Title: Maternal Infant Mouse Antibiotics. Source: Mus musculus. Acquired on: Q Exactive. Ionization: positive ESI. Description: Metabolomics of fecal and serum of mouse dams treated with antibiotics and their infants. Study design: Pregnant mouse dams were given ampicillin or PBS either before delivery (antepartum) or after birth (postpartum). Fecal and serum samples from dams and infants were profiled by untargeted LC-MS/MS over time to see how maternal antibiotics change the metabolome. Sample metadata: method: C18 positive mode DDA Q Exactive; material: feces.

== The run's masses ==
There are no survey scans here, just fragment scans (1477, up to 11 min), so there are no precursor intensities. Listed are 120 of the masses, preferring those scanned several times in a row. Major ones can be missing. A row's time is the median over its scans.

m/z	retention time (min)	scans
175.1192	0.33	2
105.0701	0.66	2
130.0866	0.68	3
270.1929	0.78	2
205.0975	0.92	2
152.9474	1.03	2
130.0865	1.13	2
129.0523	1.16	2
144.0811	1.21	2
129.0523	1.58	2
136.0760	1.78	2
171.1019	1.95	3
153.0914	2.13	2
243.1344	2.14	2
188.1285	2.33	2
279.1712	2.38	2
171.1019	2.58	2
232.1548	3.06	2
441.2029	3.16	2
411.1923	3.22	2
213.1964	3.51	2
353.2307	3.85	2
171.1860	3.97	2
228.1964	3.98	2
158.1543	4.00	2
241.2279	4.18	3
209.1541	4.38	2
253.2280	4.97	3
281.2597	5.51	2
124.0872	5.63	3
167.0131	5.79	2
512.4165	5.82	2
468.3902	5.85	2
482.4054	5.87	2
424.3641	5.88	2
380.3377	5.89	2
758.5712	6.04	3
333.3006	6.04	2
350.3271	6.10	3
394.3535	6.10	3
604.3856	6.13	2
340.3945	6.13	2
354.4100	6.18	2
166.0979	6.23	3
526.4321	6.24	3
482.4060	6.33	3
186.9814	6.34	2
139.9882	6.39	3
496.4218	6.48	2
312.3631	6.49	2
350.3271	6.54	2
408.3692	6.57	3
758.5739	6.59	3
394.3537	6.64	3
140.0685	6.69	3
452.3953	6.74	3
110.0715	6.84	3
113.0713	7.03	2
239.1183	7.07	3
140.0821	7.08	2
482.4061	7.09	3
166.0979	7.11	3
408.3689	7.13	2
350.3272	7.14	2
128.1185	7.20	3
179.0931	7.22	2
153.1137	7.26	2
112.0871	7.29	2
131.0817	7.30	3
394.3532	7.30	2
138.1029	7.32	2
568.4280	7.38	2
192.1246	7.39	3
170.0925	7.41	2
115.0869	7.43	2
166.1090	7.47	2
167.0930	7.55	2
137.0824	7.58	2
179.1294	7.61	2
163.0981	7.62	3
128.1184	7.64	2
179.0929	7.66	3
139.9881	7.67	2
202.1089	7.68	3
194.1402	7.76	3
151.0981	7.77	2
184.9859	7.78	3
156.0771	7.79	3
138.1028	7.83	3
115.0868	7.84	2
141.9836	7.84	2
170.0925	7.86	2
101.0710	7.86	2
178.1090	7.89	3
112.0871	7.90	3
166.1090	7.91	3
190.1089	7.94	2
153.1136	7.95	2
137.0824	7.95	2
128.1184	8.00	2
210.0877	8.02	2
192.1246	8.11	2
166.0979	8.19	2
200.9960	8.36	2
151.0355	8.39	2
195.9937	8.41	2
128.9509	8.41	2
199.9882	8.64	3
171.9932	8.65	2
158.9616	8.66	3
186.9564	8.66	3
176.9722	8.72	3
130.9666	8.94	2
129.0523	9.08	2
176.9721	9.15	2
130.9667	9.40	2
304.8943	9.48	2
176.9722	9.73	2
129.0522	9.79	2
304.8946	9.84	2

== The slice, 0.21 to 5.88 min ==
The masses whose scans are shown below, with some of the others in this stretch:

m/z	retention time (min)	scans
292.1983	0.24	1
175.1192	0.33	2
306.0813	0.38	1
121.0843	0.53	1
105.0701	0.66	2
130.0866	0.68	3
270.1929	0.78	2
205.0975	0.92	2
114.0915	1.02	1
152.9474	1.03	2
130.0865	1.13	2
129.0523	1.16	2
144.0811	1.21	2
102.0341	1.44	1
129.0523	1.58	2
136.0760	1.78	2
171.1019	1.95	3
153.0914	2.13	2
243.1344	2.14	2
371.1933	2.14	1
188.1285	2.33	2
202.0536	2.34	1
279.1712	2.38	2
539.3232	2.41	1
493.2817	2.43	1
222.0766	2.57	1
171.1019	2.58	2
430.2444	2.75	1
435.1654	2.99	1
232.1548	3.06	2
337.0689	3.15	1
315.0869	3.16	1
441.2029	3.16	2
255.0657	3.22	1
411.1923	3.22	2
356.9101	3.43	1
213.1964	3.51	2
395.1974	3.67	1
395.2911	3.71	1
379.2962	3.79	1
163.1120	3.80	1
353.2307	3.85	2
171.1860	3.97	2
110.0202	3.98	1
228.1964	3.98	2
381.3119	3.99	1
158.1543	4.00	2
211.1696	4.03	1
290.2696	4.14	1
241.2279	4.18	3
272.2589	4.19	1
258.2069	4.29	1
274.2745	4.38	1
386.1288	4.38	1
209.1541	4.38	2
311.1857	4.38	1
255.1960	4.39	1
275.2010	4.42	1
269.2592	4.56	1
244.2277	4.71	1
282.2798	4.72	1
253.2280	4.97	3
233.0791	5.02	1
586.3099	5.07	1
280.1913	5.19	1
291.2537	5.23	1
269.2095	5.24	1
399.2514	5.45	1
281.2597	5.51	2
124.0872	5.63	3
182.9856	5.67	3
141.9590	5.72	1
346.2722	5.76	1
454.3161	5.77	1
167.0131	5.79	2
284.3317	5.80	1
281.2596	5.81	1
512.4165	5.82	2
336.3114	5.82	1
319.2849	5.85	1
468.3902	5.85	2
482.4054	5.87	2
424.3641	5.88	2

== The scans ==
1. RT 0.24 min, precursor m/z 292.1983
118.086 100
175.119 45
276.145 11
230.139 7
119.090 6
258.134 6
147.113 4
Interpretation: By mass alone: 118.086 C5H12NO2+. Formula: undetermined. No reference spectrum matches.

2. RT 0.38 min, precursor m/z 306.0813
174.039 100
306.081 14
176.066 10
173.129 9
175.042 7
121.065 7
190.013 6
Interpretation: [M+Na]+ of C10H13N5O5; a weak lead is Guanosine, Nc1nc2c(ncn2C2OC(CO)C(O)C2O)c(=O)[nH]1 or something close to it. (p = 0.51). Class: Purine nucleosides. Another ion of the same compound would help confirm this.
Assigned peaks:
m/z 174.039 C5H5N5NaO+
m/z 176.066 C5H10N3O4+
m/z 306.081 C10H13N5NaO5+ precursor

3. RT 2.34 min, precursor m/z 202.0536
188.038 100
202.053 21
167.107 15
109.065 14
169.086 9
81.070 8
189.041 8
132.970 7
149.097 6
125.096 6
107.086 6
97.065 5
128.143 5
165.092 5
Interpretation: By mass alone: 109.065 C7H9O+, 107.086 C8H11+, 97.065 C6H9O+, 81.070 C6H9+. Candidate ion formulas, none certain: C8H12NO3S+, score 0.36. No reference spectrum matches.

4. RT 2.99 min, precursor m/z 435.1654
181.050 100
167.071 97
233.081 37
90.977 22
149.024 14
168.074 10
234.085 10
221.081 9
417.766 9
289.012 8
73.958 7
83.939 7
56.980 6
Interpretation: Tentatively Ciwujiatone, COc1cc(C(=O)C2COC(c3cc(OC)c(O)c(OC)c3)C2CO)cc(OC)c1O (C22H26O9, [M+H]+). (p = 0.60). Class: Furanoid lignans.
Assigned peaks:
m/z 149.024 C8H5O3+
m/z 167.071 C9H11O3+
m/z 181.050 C9H9O4+
m/z 221.081 C12H13O4+
m/z 233.081 C13H13O4+
Chance of each structure for C22H26O9 [M+H]+:
Ciwujiatone, COc1cc(C(=O)C2COC(c3cc(OC)c(O)c(OC)c3)C2CO)cc(OC)c1O (60%)
something else (40%)

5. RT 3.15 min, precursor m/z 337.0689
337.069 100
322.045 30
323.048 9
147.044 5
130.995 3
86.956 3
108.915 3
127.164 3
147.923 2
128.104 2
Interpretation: [M+Na]+ of C17H14O6; a weak lead is Ermanin, COc1ccc(-c2oc3cc(O)cc(O)c3c(=O)c2OC)cc1 or something close to it. (p = 0.53).
Assigned peaks:
m/z 130.995 C2H4NaO5+
m/z 147.044 C9H7O2+
m/z 322.045 C16H11NaO6+•
m/z 337.069 C17H14NaO6+ precursor
Chance of each structure for C17H14O6 [M+Na]+:
Ermanin, COc1ccc(-c2oc3cc(O)cc(O)c3c(=O)c2OC)cc1 (47%)
Jaranol, COc1cc(O)c2c(=O)c(OC)c(-c3ccc(O)cc3)oc2c1 (6%)
something else (47%)

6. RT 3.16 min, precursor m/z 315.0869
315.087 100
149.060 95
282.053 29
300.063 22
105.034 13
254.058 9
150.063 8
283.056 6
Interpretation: Elutes with scan 5, and together they fit one molecule, C17H14O6, as [M+Na]+ there and [M+H]+ here. From this scan alone: [M+H]+ of C17H14O6; a weak lead is Pectolinarigenin, COc1ccc(-c2cc(=O)c3c(O)c(OC)c(O)cc3o2)cc1 or something close to it. (p = 0.51). Class: Flavonoids.
Assigned peaks:
m/z 105.034 C7H5O+
m/z 149.060 C9H9O2+
m/z 282.053 C16H10O5+•
m/z 300.063 C16H12O6+•
m/z 315.087 C17H15O6+ precursor

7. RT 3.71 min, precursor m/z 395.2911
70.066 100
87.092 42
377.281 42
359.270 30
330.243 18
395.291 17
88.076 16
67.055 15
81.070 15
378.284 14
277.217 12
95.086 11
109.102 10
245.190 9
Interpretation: C22H39N2O4+; most likely C22H38N2O4 as [M+H]+. No structure assigned. (p = 0.82).
Assigned peaks:
m/z 67.055 C5H7+
m/z 70.066 C4H8N+
m/z 81.070 C6H9+
m/z 87.092 C4H11N2+
m/z 88.076 C4H10NO+
m/z 95.086 C7H11+
m/z 109.102 C8H13+
m/z 245.190 C17H25O+
m/z 277.217 C18H29O2+
m/z 330.243 C21H32NO2+
m/z 359.270 C22H35N2O2+
m/z 377.281 C22H37N2O3+
m/z 395.291 C22H39N2O4+ precursor

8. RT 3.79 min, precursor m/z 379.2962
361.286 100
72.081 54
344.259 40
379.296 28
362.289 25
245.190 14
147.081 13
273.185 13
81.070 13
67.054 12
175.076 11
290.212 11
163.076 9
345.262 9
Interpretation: C22H39N2O3+; most likely C22H38N2O3 as [M+H]+. No structure assigned. (p = 0.89).
Assigned peaks:
m/z 67.054 C5H7+
m/z 72.081 C4H10N+
m/z 81.070 C6H9+
m/z 147.081 C10H11O+
m/z 163.076 C10H11O2+
m/z 175.076 C11H11O2+
m/z 245.190 C17H25O+
m/z 290.212 C18H28NO2+
m/z 344.259 C22H34NO2+
m/z 361.286 C22H37N2O2+
m/z 379.296 C22H39N2O3+ precursor

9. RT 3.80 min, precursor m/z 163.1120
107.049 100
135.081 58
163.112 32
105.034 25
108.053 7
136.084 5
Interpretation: The ion is C11H15O+. (p = 1.00).
Assigned peaks:
m/z 105.034 C7H5O+
m/z 107.049 C7H7O+
m/z 135.081 C9H11O+
m/z 163.112 C11H15O+ precursor

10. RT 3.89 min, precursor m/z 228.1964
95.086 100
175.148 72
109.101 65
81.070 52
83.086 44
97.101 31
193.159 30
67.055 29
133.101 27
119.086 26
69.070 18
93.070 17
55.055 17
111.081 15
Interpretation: The ion is C13H26NO2+. (p = 1.00). Class: Fatty Acyls.
Assigned peaks:
m/z 55.055 C4H7+
m/z 67.055 C5H7+
m/z 69.070 C5H9+
m/z 81.070 C6H9+
m/z 83.086 C6H11+
m/z 93.070 C7H9+
m/z 95.086 C7H11+
m/z 97.101 C7H13+
m/z 109.101 C8H13+
m/z 111.081 C7H11O+
m/z 119.086 C9H11+
m/z 133.101 C10H13+
m/z 175.148 C13H19+
m/z 193.159 C13H21O+

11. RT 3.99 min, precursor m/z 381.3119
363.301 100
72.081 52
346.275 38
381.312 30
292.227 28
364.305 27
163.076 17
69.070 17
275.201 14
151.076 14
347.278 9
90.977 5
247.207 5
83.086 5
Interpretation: C22H41N2O3+; most likely C22H40N2O3 as [M+H]+. No structure assigned. (p = 0.93).
Assigned peaks:
m/z 69.070 C5H9+
m/z 72.081 C4H10N+
m/z 83.086 C6H11+
m/z 151.076 C9H11O2+
m/z 163.076 C10H11O2+
m/z 247.207 C17H27O+
m/z 292.227 C18H30NO2+
m/z 346.275 C22H36NO2+
m/z 363.301 C22H39N2O2+
m/z 381.312 C22H41N2O3+ precursor

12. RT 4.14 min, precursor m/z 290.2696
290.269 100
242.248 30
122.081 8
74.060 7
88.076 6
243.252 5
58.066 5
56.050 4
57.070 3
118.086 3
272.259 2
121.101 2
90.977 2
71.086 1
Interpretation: The ion is C16H36NO3+. (p = 0.99). Class: Organonitrogen compounds.
Assigned peaks:
m/z 56.050 C3H6N+
m/z 57.070 C4H9+
m/z 58.066 C3H8N+
m/z 71.086 C5H11+
m/z 74.060 C3H8NO+
m/z 88.076 C4H10NO+
m/z 118.086 C5H12NO2+
m/z 121.101 C9H13+
m/z 122.081 C4H12NO3+
m/z 242.248 C15H32NO+
m/z 272.259 C16H34NO2+
m/z 290.269 C16H36NO3+ precursor

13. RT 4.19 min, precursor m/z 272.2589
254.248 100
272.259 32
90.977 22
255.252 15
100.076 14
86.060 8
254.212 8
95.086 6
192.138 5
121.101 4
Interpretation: C16H34NO2+; most likely C16H33NO2 as [M+H]+. No structure assigned. (p = 0.77).
Assigned peaks:
m/z 86.060 C4H8NO+
m/z 95.086 C7H11+
m/z 100.076 C5H10NO+
m/z 121.101 C9H13+
m/z 254.248 C16H32NO+
m/z 272.259 C16H34NO2+ precursor
Chance of each structure for C16H33NO2 [M+H]+:
CCCCCCCCCCCCN1CCOC(O)C1 (in silico) (11%)
something else (89%)

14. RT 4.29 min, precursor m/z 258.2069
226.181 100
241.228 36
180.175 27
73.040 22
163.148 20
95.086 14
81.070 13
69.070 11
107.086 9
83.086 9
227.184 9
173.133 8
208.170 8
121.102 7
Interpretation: C14H28NO3+; most likely C14H27NO3 as [M+H]+. No structure assigned. (p = 0.93).
Assigned peaks:
m/z 69.070 C5H9+
m/z 81.070 C6H9+
m/z 83.086 C6H11+
m/z 95.086 C7H11+
m/z 107.086 C8H11+
m/z 121.102 C9H13+
m/z 163.148 C12H19+
m/z 173.133 C13H17+
m/z 180.175 C12H22N+
m/z 208.170 C13H22NO+
m/z 226.181 C13H24NO2+

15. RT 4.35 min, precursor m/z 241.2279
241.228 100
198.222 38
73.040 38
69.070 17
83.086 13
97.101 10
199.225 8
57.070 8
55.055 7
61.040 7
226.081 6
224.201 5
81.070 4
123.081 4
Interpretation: The ion is C14H29N2O+. (p = 0.98).
Assigned peaks:
m/z 55.055 C4H7+
m/z 57.070 C4H9+
m/z 69.070 C5H9+
m/z 73.040 C2H5N2O+
m/z 81.070 C6H9+
m/z 83.086 C6H11+
m/z 97.101 C7H13+
m/z 123.081 C8H11O+
m/z 198.222 C13H28N+
m/z 224.201 C14H26NO+
m/z 241.228 C14H29N2O+ precursor

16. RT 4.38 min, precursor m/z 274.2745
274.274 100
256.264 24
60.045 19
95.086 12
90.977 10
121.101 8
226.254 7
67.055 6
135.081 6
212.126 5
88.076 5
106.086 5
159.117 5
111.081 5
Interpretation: The ion is C16H36NO2+. (p = 0.95).
Assigned peaks:
m/z 60.045 C2H6NO+
m/z 67.055 C5H7+
m/z 88.076 C4H10NO+
m/z 95.086 C7H11+
m/z 106.086 C4H12NO2+
m/z 111.081 C7H11O+
m/z 121.101 C9H13+
m/z 226.254 C15H32N+
m/z 256.264 C16H34NO+
m/z 274.274 C16H36NO2+ precursor

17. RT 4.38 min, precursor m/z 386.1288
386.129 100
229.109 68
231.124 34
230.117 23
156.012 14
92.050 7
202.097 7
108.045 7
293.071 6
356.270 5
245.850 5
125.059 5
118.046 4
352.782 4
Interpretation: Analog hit: Sulfapyrazole | Cc1cc(NS(=O)(=O)c2ccc(N)cc2)n(-c2ccccc2)n1 | [M+H]+ | delta +57.0215 | +C2H3NO. Formula C18H19N5O3S, [M+H]+. The formula is firmer than the structure.
Assigned peaks:
m/z 92.050 C6H6N+
m/z 108.045 C6H6NO+
m/z 156.012 C6H6NO2S+
m/z 202.097 C11H12N3O+
m/z 229.109 C12H13N4O+
m/z 230.117 C12H14N4O+•
m/z 231.124 C12H15N4O+
m/z 293.071 C12H13N4O3S+
m/z 386.129 C18H20N5O3S+ precursor

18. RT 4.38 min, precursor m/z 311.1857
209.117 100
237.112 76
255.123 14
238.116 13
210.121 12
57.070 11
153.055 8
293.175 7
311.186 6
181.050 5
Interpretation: Best ion formula, uncertain: C17H27O5+. (p = 0.83).
Assigned peaks:
m/z 57.070 C4H9+
m/z 153.055 C8H9O3+
m/z 181.050 C9H9O4+
m/z 209.117 C12H17O3+
m/z 237.112 C13H17O4+
m/z 255.123 C13H19O5+
m/z 293.175 C17H25O4+
m/z 311.186 C17H27O5+ precursor

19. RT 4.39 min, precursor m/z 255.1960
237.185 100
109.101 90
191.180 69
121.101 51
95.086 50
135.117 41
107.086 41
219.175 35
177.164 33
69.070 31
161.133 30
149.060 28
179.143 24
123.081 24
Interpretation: The ion is C15H27O3+. (p = 1.00).
Assigned peaks:
m/z 69.070 C5H9+
m/z 95.086 C7H11+
m/z 107.086 C8H11+
m/z 109.101 C8H13+
m/z 121.101 C9H13+
m/z 123.081 C8H11O+
m/z 135.117 C10H15+
m/z 161.133 C12H17+
m/z 177.164 C13H21+
m/z 179.143 C12H19O+
m/z 191.180 C14H23+
m/z 219.175 C15H23O+
m/z 237.185 C15H25O2+

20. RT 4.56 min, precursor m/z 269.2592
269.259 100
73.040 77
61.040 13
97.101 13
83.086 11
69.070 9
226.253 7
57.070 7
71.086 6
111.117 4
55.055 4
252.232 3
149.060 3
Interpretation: C16H33N2O+; most likely C16H32N2O as [M+H]+. No structure assigned. (p = 0.81).
Assigned peaks:
m/z 55.055 C4H7+
m/z 57.070 C4H9+
m/z 69.070 C5H9+
m/z 71.086 C5H11+
m/z 73.040 C2H5N2O+
m/z 83.086 C6H11+
m/z 97.101 C7H13+
m/z 111.117 C8H15+
m/z 226.253 C15H32N+
m/z 252.232 C16H30NO+
m/z 269.259 C16H33N2O+ precursor

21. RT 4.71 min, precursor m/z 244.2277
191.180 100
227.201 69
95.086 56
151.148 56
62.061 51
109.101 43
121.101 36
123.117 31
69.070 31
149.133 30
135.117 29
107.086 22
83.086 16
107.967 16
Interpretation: Level 3: NAE 12:0 | C14H29NO2 | [M+H]+.
Assigned peaks:
m/z 62.061 C2H8NO+
m/z 69.070 C5H9+
m/z 83.086 C6H11+
m/z 95.086 C7H11+
m/z 107.086 C8H11+
m/z 109.101 C8H13+
m/z 121.101 C9H13+
m/z 123.117 C9H15+
m/z 149.133 C11H17+
m/z 151.148 C11H19+
m/z 191.180 C14H23+
m/z 227.201 C14H27O2+

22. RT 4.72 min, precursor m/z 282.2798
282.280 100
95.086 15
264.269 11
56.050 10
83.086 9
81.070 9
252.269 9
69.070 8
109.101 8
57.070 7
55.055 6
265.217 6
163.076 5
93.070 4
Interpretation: The ion is C18H36NO+. (p = 1.00).
Assigned peaks:
m/z 55.055 C4H7+
m/z 56.050 C3H6N+
m/z 57.070 C4H9+
m/z 69.070 C5H9+
m/z 81.070 C6H9+
m/z 83.086 C6H11+
m/z 93.070 C7H9+
m/z 95.086 C7H11+
m/z 109.101 C8H13+
m/z 252.269 C17H34N+
m/z 264.269 C18H34N+
m/z 282.280 C18H36NO+ precursor

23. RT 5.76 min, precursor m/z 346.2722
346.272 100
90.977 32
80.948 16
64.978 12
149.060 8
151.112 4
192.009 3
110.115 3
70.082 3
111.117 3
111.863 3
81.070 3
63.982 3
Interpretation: The ion is C20H37NNaO2+. Another ion of the same compound would help confirm this.

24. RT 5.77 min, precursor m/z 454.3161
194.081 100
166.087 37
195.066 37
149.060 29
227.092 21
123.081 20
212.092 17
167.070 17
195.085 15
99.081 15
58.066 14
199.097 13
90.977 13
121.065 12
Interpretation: By mass alone: 167.070 C9H11O3+, 166.087 C9H12NO2+, 123.081 C8H11O+, 121.065 C8H9O+, 99.081 C6H11O+, 58.066 C3H8N+. Formula: undetermined. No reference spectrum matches.

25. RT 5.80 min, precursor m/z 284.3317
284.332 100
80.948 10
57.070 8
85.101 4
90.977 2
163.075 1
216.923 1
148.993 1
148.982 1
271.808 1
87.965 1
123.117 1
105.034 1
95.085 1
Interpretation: By mass alone: 85.101 C6H13+, 57.070 C4H9+. Formula: undetermined. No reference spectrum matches.

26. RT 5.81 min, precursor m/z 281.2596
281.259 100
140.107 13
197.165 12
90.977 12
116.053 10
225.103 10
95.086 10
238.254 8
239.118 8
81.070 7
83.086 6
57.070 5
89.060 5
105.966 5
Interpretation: Best ion formula, uncertain: C17H33N2O+. This scan alone may not settle the call.

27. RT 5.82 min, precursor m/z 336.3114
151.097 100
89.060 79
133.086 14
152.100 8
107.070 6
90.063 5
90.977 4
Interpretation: Likely Triethylene Glycol Monododecyl Ether, CCCCCCCCCCCCOCCOCCOCCO or a close isomer (C18H38O4, [M+NH4]+). (p = 0.78). Class: Organooxygen compounds.
Assigned peaks:
m/z 107.070 C4H11O3+
m/z 151.097 C6H15O4+

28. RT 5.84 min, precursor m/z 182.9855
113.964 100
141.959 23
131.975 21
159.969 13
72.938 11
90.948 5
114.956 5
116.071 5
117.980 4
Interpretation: Likely inorganic or metal-containing ion. (p = 0.80)

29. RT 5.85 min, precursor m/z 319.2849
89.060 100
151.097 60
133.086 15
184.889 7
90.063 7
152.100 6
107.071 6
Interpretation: Appears at about the same time as scan 27, and the two masses fit one molecule, C18H38O4, as [M+NH4]+ there and [M+H]+ here. Likely Triethylene Glycol Monododecyl Ether, CCCCCCCCCCCCOCCOCCOCCO or a close isomer (C18H38O4, [M+H]+). (p = 0.79). Class: Organooxygen compounds.
Assigned peaks:
m/z 107.071 C4H11O3+
m/z 151.097 C6H15O4+

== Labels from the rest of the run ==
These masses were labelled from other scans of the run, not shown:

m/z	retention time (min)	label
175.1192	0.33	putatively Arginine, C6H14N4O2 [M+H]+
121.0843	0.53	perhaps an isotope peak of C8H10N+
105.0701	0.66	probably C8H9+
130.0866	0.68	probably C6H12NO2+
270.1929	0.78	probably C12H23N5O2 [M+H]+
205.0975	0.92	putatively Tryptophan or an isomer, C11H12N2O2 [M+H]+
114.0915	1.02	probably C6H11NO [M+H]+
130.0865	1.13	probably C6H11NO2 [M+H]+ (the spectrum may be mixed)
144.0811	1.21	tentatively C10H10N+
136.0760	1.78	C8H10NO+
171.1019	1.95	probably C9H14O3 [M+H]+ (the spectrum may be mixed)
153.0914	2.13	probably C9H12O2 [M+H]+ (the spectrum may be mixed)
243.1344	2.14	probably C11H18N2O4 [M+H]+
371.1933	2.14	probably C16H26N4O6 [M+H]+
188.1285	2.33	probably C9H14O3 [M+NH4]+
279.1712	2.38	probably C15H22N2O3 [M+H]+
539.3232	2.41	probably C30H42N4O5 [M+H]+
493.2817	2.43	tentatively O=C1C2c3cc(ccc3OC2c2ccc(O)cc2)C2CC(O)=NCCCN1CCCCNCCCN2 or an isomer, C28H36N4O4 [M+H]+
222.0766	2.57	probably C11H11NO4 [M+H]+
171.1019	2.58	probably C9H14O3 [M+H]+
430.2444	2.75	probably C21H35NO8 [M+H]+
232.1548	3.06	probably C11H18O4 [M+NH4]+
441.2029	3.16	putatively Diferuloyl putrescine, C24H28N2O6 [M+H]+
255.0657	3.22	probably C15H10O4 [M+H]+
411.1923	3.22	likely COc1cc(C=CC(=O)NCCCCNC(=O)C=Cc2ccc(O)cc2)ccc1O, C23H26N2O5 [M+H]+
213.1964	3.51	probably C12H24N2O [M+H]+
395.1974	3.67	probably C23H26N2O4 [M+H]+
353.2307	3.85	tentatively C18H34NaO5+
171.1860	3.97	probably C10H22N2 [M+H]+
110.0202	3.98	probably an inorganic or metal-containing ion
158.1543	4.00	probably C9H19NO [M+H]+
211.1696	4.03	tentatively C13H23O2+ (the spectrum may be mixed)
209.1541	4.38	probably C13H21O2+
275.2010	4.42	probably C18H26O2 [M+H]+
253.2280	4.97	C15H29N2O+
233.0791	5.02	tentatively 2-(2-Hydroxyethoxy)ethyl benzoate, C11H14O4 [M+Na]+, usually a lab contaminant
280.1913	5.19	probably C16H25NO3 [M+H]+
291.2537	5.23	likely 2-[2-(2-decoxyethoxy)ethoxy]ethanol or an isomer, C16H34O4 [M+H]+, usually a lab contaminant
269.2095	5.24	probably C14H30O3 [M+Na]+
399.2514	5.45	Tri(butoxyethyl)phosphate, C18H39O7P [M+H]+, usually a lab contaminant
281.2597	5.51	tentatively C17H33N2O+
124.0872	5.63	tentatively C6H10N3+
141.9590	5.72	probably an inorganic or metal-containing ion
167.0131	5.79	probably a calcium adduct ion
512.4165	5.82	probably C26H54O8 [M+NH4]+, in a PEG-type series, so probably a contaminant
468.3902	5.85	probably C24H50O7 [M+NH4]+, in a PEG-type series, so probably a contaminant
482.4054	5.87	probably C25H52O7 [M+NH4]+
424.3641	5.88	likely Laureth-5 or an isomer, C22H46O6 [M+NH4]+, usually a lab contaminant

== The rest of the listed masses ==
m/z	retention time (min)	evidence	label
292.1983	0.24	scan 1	unassigned
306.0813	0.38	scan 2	tentatively Guanosine or an isomer, C10H13N5O5 [M+Na]+
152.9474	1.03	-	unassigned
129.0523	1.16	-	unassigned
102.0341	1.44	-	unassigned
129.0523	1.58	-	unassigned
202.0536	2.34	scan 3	unassigned
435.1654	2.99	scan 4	tentatively Ciwujiatone, C22H26O9 [M+H]+
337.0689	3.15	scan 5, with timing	tentatively Ermanin or an isomer, C17H14O6 [M+Na]+, though it may just be [M+Na]+ of the molecule that gives 315.0869 (tentatively Pectolinarigenin or an isomer)
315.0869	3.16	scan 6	tentatively Pectolinarigenin or an isomer, C17H14O6 [M+H]+
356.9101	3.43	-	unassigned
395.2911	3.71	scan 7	probably C22H38N2O4 [M+H]+
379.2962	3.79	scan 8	probably C22H38N2O3 [M+H]+
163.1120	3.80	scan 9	C11H15O+
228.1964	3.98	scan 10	C13H26NO2+
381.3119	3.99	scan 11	probably C22H40N2O3 [M+H]+
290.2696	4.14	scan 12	C16H36NO3+
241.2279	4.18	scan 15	C14H29N2O+
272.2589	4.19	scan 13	probably C16H33NO2 [M+H]+
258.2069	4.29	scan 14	probably C14H27NO3 [M+H]+
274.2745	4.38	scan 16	C16H36NO2+
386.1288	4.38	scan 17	probably C18H19N5O3S [M+H]+
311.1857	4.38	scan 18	tentatively C17H27O5+
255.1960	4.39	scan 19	C15H27O3+
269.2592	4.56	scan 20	probably C16H32N2O [M+H]+
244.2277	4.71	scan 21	NAE 12:0, C14H29NO2 [M+H]+
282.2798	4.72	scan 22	C18H36NO+
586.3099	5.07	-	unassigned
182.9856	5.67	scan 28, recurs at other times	probably an inorganic or metal-containing ion (perhaps background, or a peak's tail)
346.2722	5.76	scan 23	probably C20H37NNaO2+
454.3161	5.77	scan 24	unassigned
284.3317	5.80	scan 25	unassigned
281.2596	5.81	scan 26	tentatively C17H33N2O+
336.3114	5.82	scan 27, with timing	probably [M+NH4]+ of the molecule that gives 319.2849 (likely Triethylene Glycol Monododecyl Ether or an isomer), usually a lab contaminant
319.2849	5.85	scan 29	likely Triethylene Glycol Monododecyl Ether or an isomer, C18H38O4 [M+H]+, usually a lab contaminant

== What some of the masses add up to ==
- At 5.85 min, 2 masses probably come from one molecule, likely Triethylene Glycol Monododecyl Ether or an isomer (C18H38O4), usually a lab contaminant: 319.2849 [M+H]+ and 336.3114 [M+NH4]+.